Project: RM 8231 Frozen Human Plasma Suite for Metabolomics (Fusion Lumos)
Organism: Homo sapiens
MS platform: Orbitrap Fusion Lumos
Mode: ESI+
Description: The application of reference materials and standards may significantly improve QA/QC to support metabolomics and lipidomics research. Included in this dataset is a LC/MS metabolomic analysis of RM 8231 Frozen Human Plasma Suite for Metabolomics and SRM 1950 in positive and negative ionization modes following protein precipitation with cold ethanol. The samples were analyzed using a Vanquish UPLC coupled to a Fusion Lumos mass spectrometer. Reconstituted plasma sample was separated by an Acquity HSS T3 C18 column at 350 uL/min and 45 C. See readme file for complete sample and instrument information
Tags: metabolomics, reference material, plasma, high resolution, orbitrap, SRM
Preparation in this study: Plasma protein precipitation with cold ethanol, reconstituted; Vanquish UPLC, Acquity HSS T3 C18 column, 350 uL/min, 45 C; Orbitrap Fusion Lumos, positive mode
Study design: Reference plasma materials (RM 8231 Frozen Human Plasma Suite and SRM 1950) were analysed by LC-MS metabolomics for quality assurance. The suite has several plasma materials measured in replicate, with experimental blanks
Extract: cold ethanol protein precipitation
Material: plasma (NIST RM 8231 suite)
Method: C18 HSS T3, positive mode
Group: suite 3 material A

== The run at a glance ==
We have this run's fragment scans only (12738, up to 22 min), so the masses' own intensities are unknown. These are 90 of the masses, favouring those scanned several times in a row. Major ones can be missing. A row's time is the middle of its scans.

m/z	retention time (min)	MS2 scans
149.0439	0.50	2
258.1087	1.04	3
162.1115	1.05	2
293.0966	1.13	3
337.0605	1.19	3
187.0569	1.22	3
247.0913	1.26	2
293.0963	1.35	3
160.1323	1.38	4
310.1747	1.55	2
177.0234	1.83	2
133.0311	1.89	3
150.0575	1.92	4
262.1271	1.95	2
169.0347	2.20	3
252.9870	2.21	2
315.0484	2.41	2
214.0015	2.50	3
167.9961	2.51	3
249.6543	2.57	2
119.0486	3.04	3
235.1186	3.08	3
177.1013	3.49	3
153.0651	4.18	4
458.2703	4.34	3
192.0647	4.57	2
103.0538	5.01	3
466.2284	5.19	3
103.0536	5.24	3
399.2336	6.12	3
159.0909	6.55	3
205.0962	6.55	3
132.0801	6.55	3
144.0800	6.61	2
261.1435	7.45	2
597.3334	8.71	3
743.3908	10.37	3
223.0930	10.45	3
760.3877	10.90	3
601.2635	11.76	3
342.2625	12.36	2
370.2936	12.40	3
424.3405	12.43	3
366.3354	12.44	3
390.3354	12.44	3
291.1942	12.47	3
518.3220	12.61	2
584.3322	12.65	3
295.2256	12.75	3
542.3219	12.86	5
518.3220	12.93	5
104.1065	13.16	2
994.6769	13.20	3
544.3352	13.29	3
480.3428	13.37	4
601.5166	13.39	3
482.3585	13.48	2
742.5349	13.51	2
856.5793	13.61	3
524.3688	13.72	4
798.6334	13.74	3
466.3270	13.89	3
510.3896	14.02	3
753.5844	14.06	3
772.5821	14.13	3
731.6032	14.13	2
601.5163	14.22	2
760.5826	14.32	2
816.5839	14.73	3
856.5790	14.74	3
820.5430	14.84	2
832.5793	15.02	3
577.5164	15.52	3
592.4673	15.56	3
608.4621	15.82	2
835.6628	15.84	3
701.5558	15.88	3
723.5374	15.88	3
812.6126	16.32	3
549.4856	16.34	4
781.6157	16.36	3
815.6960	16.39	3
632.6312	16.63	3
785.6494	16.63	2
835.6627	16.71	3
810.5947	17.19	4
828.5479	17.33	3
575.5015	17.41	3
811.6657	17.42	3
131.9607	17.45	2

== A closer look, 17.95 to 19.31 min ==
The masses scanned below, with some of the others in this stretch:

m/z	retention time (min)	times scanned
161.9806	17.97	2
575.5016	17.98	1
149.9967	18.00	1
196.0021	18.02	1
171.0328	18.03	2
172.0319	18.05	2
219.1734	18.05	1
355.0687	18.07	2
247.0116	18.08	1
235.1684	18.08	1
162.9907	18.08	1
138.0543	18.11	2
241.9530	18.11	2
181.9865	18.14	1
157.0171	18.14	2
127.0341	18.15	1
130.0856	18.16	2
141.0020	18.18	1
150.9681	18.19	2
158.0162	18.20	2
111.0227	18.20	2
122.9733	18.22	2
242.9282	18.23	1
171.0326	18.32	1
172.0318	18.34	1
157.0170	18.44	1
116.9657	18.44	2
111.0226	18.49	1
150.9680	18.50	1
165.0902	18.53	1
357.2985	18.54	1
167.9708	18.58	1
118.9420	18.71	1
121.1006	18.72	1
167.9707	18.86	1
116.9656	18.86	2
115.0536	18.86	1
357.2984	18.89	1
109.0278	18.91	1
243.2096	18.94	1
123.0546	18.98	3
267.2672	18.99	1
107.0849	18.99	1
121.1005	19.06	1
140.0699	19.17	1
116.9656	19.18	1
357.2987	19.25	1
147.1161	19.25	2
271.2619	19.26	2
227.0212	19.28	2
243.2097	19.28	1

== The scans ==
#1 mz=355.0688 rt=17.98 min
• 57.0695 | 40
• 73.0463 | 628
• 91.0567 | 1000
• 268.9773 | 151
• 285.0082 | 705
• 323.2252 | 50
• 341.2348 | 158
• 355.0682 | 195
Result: Likely metal adduct ion.

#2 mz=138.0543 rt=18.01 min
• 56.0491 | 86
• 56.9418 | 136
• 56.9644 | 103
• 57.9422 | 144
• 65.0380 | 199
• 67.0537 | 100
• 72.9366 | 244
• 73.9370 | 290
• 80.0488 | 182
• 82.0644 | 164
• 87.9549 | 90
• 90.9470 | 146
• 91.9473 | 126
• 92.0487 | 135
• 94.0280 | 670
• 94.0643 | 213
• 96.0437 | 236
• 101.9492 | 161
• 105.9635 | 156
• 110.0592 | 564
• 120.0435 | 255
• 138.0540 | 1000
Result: Losses from the precursor: H2O to 120.0435, CO to 110.0592, C2H2O to 96.0437, CO2 to 94.0643. Assigned product ions: 120.0435 C7H6NO+, 110.0592 C6H8NO+, 94.0280 C5H4NO+. [M+H-H2O]+ of C7H9NO3; a weak lead is 1-(2-hydroxyethyl)pyrrole-2-carboxylic acid, O=C(O)c1cccn1CCO or something close to it.
Structure candidates, most likely first:
1-(2-hydroxyethyl)pyrrole-2-carboxylic acid, O=C(O)c1cccn1CCO as [M+H-H2O]+: 23%
4,5-dihydro-1H-pyrano[3,4-b]pyrrol-7-one, O=C1OCCc2cc[nH]c21 as [M+H]+: 3%
none of these: 74%

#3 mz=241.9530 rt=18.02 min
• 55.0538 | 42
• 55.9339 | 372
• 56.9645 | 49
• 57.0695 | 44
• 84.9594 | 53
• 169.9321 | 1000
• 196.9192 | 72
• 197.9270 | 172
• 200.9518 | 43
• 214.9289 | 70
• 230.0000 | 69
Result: Likely inorganic or metal-containing ion.

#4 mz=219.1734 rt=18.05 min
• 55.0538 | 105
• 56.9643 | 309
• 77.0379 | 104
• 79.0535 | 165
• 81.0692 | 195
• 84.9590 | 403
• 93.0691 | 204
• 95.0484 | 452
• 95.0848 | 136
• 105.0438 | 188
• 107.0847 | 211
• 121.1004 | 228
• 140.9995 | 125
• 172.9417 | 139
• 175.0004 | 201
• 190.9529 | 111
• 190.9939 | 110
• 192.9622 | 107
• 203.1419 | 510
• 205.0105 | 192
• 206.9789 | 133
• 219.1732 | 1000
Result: Composition C15H23O+; not identified further. A better scan would help confirm this.
Structure candidates, most likely first:
3,5-Di-tert-butyl-4-hydroxybenzyl alcohol, CC(C)(C)c1cc(CO)cc(C(C)(C)C)c1O as [M+H-H2O]+: 18%
Muurolladie-3-One, CC1=CC2C(CC1=O)C(C)=CCC2C(C)C as [M+H]+: 4%
none of these: 78%

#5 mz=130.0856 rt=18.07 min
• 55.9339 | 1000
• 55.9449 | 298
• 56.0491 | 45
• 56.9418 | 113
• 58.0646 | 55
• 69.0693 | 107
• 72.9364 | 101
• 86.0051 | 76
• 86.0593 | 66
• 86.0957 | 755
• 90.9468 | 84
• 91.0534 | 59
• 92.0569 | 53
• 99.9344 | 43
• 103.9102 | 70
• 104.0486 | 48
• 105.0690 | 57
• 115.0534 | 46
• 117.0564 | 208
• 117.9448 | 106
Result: Losses from the precursor: CO2 to 86.0957. Fragments: 86.0957 C5H12N+, 86.0593 C4H8NO+, 69.0693 C5H9+, 58.0646 C3H8N+. Likely formula C6H11NO2 ([M+H]+, ion C6H12NO2+). Some main peaks are unassigned, so the spectrum may be mixed.

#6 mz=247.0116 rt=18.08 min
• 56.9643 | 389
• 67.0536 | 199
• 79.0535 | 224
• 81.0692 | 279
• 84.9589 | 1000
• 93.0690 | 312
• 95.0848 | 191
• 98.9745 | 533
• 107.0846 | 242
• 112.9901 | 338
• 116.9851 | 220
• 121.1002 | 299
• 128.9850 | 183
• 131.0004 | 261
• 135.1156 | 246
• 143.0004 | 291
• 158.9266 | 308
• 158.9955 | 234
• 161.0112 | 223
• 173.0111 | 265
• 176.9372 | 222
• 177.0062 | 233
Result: Reads as calcium adduct ion (CaC7H11O7+).

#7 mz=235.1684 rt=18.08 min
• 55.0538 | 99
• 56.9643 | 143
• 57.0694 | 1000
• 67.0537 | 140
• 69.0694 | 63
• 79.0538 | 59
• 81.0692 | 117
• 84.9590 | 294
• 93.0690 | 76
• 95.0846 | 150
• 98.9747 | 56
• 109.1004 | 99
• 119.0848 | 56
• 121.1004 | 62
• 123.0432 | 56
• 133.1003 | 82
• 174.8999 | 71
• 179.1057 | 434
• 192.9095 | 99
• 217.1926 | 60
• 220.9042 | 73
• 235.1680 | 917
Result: Losses from the precursor: C4H8 to 179.1057. Assigned product ions: 179.1057 C11H15O2+, 95.0846 C7H11+, 67.0537 C5H7+, 57.0694 C4H9+. [M+H]+ of C15H22O2; a weak lead is 3,5-Ditert-butyl-4-hydroxybenzaldehyde, CC(C)(C)c1cc(C=O)cc(C(C)(C)C)c1O or something close to it.
Structure candidates for C15H22O2 [M+H]+, most likely first:
3,5-Ditert-butyl-4-hydroxybenzaldehyde, CC(C)(C)c1cc(C=O)cc(C(C)(C)C)c1O: 26%
3,5-Di-tert-butylsalicylaldehyde, CC(C)(C)c1cc(C=O)c(O)c(C(C)(C)C)c1: 12%
none of these: 62%

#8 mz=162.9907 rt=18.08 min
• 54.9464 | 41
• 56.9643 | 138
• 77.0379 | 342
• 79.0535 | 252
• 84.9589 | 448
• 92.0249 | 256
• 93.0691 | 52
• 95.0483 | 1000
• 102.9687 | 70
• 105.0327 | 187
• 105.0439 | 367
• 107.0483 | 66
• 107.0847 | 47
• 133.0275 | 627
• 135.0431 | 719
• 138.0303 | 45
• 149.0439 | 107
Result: Reads as calcium adduct ion (CaC3H7O5+).

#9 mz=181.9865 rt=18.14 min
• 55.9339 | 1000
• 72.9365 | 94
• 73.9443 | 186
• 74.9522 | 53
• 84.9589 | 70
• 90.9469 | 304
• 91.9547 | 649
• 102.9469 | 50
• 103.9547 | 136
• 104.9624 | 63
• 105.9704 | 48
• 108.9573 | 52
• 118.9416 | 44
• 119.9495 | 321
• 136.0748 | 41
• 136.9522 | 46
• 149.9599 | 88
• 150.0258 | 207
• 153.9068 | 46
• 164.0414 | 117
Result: Likely inorganic or metal-containing ion.

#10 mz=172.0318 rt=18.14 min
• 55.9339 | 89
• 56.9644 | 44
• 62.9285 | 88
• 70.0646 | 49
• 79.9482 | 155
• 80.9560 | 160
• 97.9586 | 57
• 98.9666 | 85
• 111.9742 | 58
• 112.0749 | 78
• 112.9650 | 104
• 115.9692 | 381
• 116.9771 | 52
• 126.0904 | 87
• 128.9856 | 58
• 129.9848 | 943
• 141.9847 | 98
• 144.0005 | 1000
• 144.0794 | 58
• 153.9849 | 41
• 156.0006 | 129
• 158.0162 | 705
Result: Reads as calcium adduct ion (CaC7H13Cl+).

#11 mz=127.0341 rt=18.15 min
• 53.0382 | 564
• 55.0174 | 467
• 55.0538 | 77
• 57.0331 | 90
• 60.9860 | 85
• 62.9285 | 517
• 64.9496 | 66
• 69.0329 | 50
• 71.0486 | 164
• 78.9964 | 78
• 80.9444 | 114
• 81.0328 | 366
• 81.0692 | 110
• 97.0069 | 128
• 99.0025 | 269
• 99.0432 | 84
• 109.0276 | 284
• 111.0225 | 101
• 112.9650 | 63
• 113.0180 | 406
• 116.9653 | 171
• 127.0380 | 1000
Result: Losses from the precursor: C2H4 to 99.0025. Small ions: 71.0486 C4H7O+.

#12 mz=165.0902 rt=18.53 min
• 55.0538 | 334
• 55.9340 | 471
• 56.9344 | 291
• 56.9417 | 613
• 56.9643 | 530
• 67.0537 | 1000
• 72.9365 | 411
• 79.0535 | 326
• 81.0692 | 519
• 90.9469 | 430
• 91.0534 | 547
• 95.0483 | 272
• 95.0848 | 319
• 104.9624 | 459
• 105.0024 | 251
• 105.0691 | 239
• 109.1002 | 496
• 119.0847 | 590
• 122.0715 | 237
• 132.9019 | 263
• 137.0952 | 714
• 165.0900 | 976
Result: Composition C10H13O2+; not identified further.
Structure candidates for C10H12O2 [M+H]+, most likely first:
C=C1CCC2C(C)=COC(=O)C12: 7%
3-ethylidene-4,5,6,7-tetrahydro-2-benzofuran-1-one, CC=C1OC(=O)C2=C1CCCC2: 5%
3,6-dimethyl-5,6-dihydro-4H-2-benzofuran-1-one, CC1=C2CCC(C)C=C2C(=O)O1: 3%
none of these: 85%

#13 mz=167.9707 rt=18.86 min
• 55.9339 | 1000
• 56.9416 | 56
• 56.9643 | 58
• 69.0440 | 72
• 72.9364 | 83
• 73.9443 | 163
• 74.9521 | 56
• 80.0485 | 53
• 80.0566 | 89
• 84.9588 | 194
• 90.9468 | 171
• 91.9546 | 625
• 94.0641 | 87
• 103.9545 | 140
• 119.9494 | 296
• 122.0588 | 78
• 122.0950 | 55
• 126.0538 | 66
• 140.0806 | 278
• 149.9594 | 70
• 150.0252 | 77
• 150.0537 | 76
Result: Likely inorganic or metal-containing ion.

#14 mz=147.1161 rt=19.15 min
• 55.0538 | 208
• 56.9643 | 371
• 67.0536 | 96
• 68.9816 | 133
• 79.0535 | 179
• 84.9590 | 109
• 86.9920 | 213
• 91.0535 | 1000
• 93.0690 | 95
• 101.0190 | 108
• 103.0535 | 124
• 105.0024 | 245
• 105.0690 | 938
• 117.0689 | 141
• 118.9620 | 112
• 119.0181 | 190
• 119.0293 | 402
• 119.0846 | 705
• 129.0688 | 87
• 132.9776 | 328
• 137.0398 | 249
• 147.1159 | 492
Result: Fragment formulas: 119.0846 C9H11+, 105.0690 C8H9+, 91.0535 C7H7+, 55.0538 C4H7+. Composition C11H15+; not identified further. Possibly formed in the source.

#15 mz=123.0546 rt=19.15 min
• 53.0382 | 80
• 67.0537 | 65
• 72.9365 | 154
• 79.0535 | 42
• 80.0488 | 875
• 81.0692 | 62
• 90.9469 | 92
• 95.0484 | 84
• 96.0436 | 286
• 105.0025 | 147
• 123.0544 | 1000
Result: The precursor loses CHN (hydrogen cyanide) to 96.0436, CHNO (isocyanic acid) to 80.0488. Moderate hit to Nicotinamide, NC(=O)c1cccnc1; C6H6N2O as [M+H]+. The formula is firmer than the structure. Could also be Isonicotinamide (NC(=O)c1ccncc1). (Organoheterocyclic compounds / Pyridines and derivatives)

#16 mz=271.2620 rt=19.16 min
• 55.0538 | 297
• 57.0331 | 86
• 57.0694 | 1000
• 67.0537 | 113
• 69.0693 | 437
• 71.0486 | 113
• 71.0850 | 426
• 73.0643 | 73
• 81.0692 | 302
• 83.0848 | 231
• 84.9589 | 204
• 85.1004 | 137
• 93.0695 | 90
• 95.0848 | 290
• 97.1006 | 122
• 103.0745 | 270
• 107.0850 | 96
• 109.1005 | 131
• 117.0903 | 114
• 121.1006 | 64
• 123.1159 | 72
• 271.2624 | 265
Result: Fragments: 81.0692 C6H9+, 71.0850 C5H11+, 69.0693 C5H9+, 57.0694 C4H9+. Likely formula C17H34O2 ([M+H]+, ion C17H35O2+). Likely class: Fatty Acyls.
Structure candidates for C17H34O2 [M+H]+, most likely first:
Methyl hexadecanoate, CCCCCCCCCCCCCCCC(=O)OC: 37%
none of these: 63%

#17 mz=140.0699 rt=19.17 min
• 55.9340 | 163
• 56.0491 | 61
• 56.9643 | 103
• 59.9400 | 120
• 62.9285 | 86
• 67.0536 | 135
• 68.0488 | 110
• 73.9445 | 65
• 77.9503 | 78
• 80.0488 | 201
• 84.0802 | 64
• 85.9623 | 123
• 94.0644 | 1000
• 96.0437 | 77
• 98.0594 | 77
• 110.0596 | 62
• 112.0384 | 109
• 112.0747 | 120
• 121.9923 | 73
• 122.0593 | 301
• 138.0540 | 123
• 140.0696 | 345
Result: Assigned product ions: 122.0593 C7H8NO+, 94.0644 C6H8N+. Composition C7H10NO2+; not identified further.
Structure candidates, most likely first:
deferiprone, Cc1c(O)c(=O)ccn1C as [M+H]+: 7%
5-(hydroxymethyl)-1-methylpyrrole-2-carbaldehyde, Cn1c(C=O)ccc1CO as [M+H]+: 6%
1,4-dimethylpyridin-1-ium-2,3-diol, Cc1cc[n+](C)c(O)c1O as [M+H]+: 3%
none of these: 84%

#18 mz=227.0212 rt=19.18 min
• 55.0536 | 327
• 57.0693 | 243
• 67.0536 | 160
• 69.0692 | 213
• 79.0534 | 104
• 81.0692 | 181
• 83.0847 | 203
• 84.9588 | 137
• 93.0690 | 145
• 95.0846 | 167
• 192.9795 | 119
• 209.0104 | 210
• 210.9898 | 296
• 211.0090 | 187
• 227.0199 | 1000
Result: Fragments: 210.9898 C5H7O7S+, 69.0692 C5H9+, 57.0693 C4H9+, 55.0536 C4H7+. Formula only (level 4): ion C6H11O7S+; adduct uncertain.

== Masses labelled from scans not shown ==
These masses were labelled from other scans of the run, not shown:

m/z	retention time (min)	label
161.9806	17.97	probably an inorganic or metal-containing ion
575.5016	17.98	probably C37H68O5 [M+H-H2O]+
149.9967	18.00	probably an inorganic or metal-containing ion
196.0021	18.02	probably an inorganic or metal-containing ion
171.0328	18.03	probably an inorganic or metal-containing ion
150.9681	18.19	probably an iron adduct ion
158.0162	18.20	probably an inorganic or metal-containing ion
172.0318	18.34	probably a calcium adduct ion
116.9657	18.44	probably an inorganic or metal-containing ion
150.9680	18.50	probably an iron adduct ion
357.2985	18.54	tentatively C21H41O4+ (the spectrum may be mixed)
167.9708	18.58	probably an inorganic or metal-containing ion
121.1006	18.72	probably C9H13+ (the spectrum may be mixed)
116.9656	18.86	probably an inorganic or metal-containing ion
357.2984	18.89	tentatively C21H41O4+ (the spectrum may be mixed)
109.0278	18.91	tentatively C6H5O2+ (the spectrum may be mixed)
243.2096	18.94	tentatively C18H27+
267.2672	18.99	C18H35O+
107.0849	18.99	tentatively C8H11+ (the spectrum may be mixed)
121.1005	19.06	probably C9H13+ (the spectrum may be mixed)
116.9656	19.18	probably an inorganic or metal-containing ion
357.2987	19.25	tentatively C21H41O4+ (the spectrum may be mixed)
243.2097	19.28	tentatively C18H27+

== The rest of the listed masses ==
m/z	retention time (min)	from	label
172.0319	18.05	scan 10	probably a calcium adduct ion
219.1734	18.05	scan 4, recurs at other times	probably C15H23O+ (perhaps background, or a peak's tail)
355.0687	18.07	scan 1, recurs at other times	probably a metal adduct ion (perhaps background, or a peak's tail)
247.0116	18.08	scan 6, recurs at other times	probably a calcium adduct ion (perhaps background, or a peak's tail)
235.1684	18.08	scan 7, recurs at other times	tentatively 3,5-Ditert-butyl-4-hydroxybenzaldehyde or an isomer, C15H22O2 [M+H]+, usually a lab contaminant (perhaps background, or a peak's tail)
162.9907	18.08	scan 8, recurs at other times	probably a calcium adduct ion (perhaps background, or a peak's tail)
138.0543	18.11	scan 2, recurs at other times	tentatively 1-(2-hydroxyethyl)pyrrole-2-carboxylic acid or an isomer, C7H9NO3 [M+H-H2O]+ (perhaps background, or a peak's tail)
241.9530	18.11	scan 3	probably an inorganic or metal-containing ion
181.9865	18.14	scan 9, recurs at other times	probably an inorganic or metal-containing ion (perhaps background, or a peak's tail)
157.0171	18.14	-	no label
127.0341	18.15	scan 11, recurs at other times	no label (perhaps background, or a peak's tail)
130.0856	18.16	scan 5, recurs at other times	probably C6H11NO2 [M+H]+ (the spectrum may be mixed) (perhaps background, or a peak's tail)
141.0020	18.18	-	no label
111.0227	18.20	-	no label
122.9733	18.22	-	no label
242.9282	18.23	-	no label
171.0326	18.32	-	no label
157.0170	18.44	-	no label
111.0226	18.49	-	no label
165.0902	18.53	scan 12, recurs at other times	C10H13O2+ (perhaps background, or a peak's tail)
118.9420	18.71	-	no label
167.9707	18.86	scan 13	probably an inorganic or metal-containing ion
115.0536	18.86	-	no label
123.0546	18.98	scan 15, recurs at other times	tentatively Nicotinamide or an isomer, C6H6N2O [M+H]+ (perhaps background, or a peak's tail)
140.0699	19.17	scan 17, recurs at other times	C7H10NO2+ (perhaps background, or a peak's tail)
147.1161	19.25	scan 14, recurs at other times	C11H15+ (perhaps background, or a peak's tail)
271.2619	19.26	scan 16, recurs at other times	probably C17H34O2 [M+H]+ (perhaps background, or a peak's tail)
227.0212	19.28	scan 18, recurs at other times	C6H11O7S+ (perhaps background, or a peak's tail)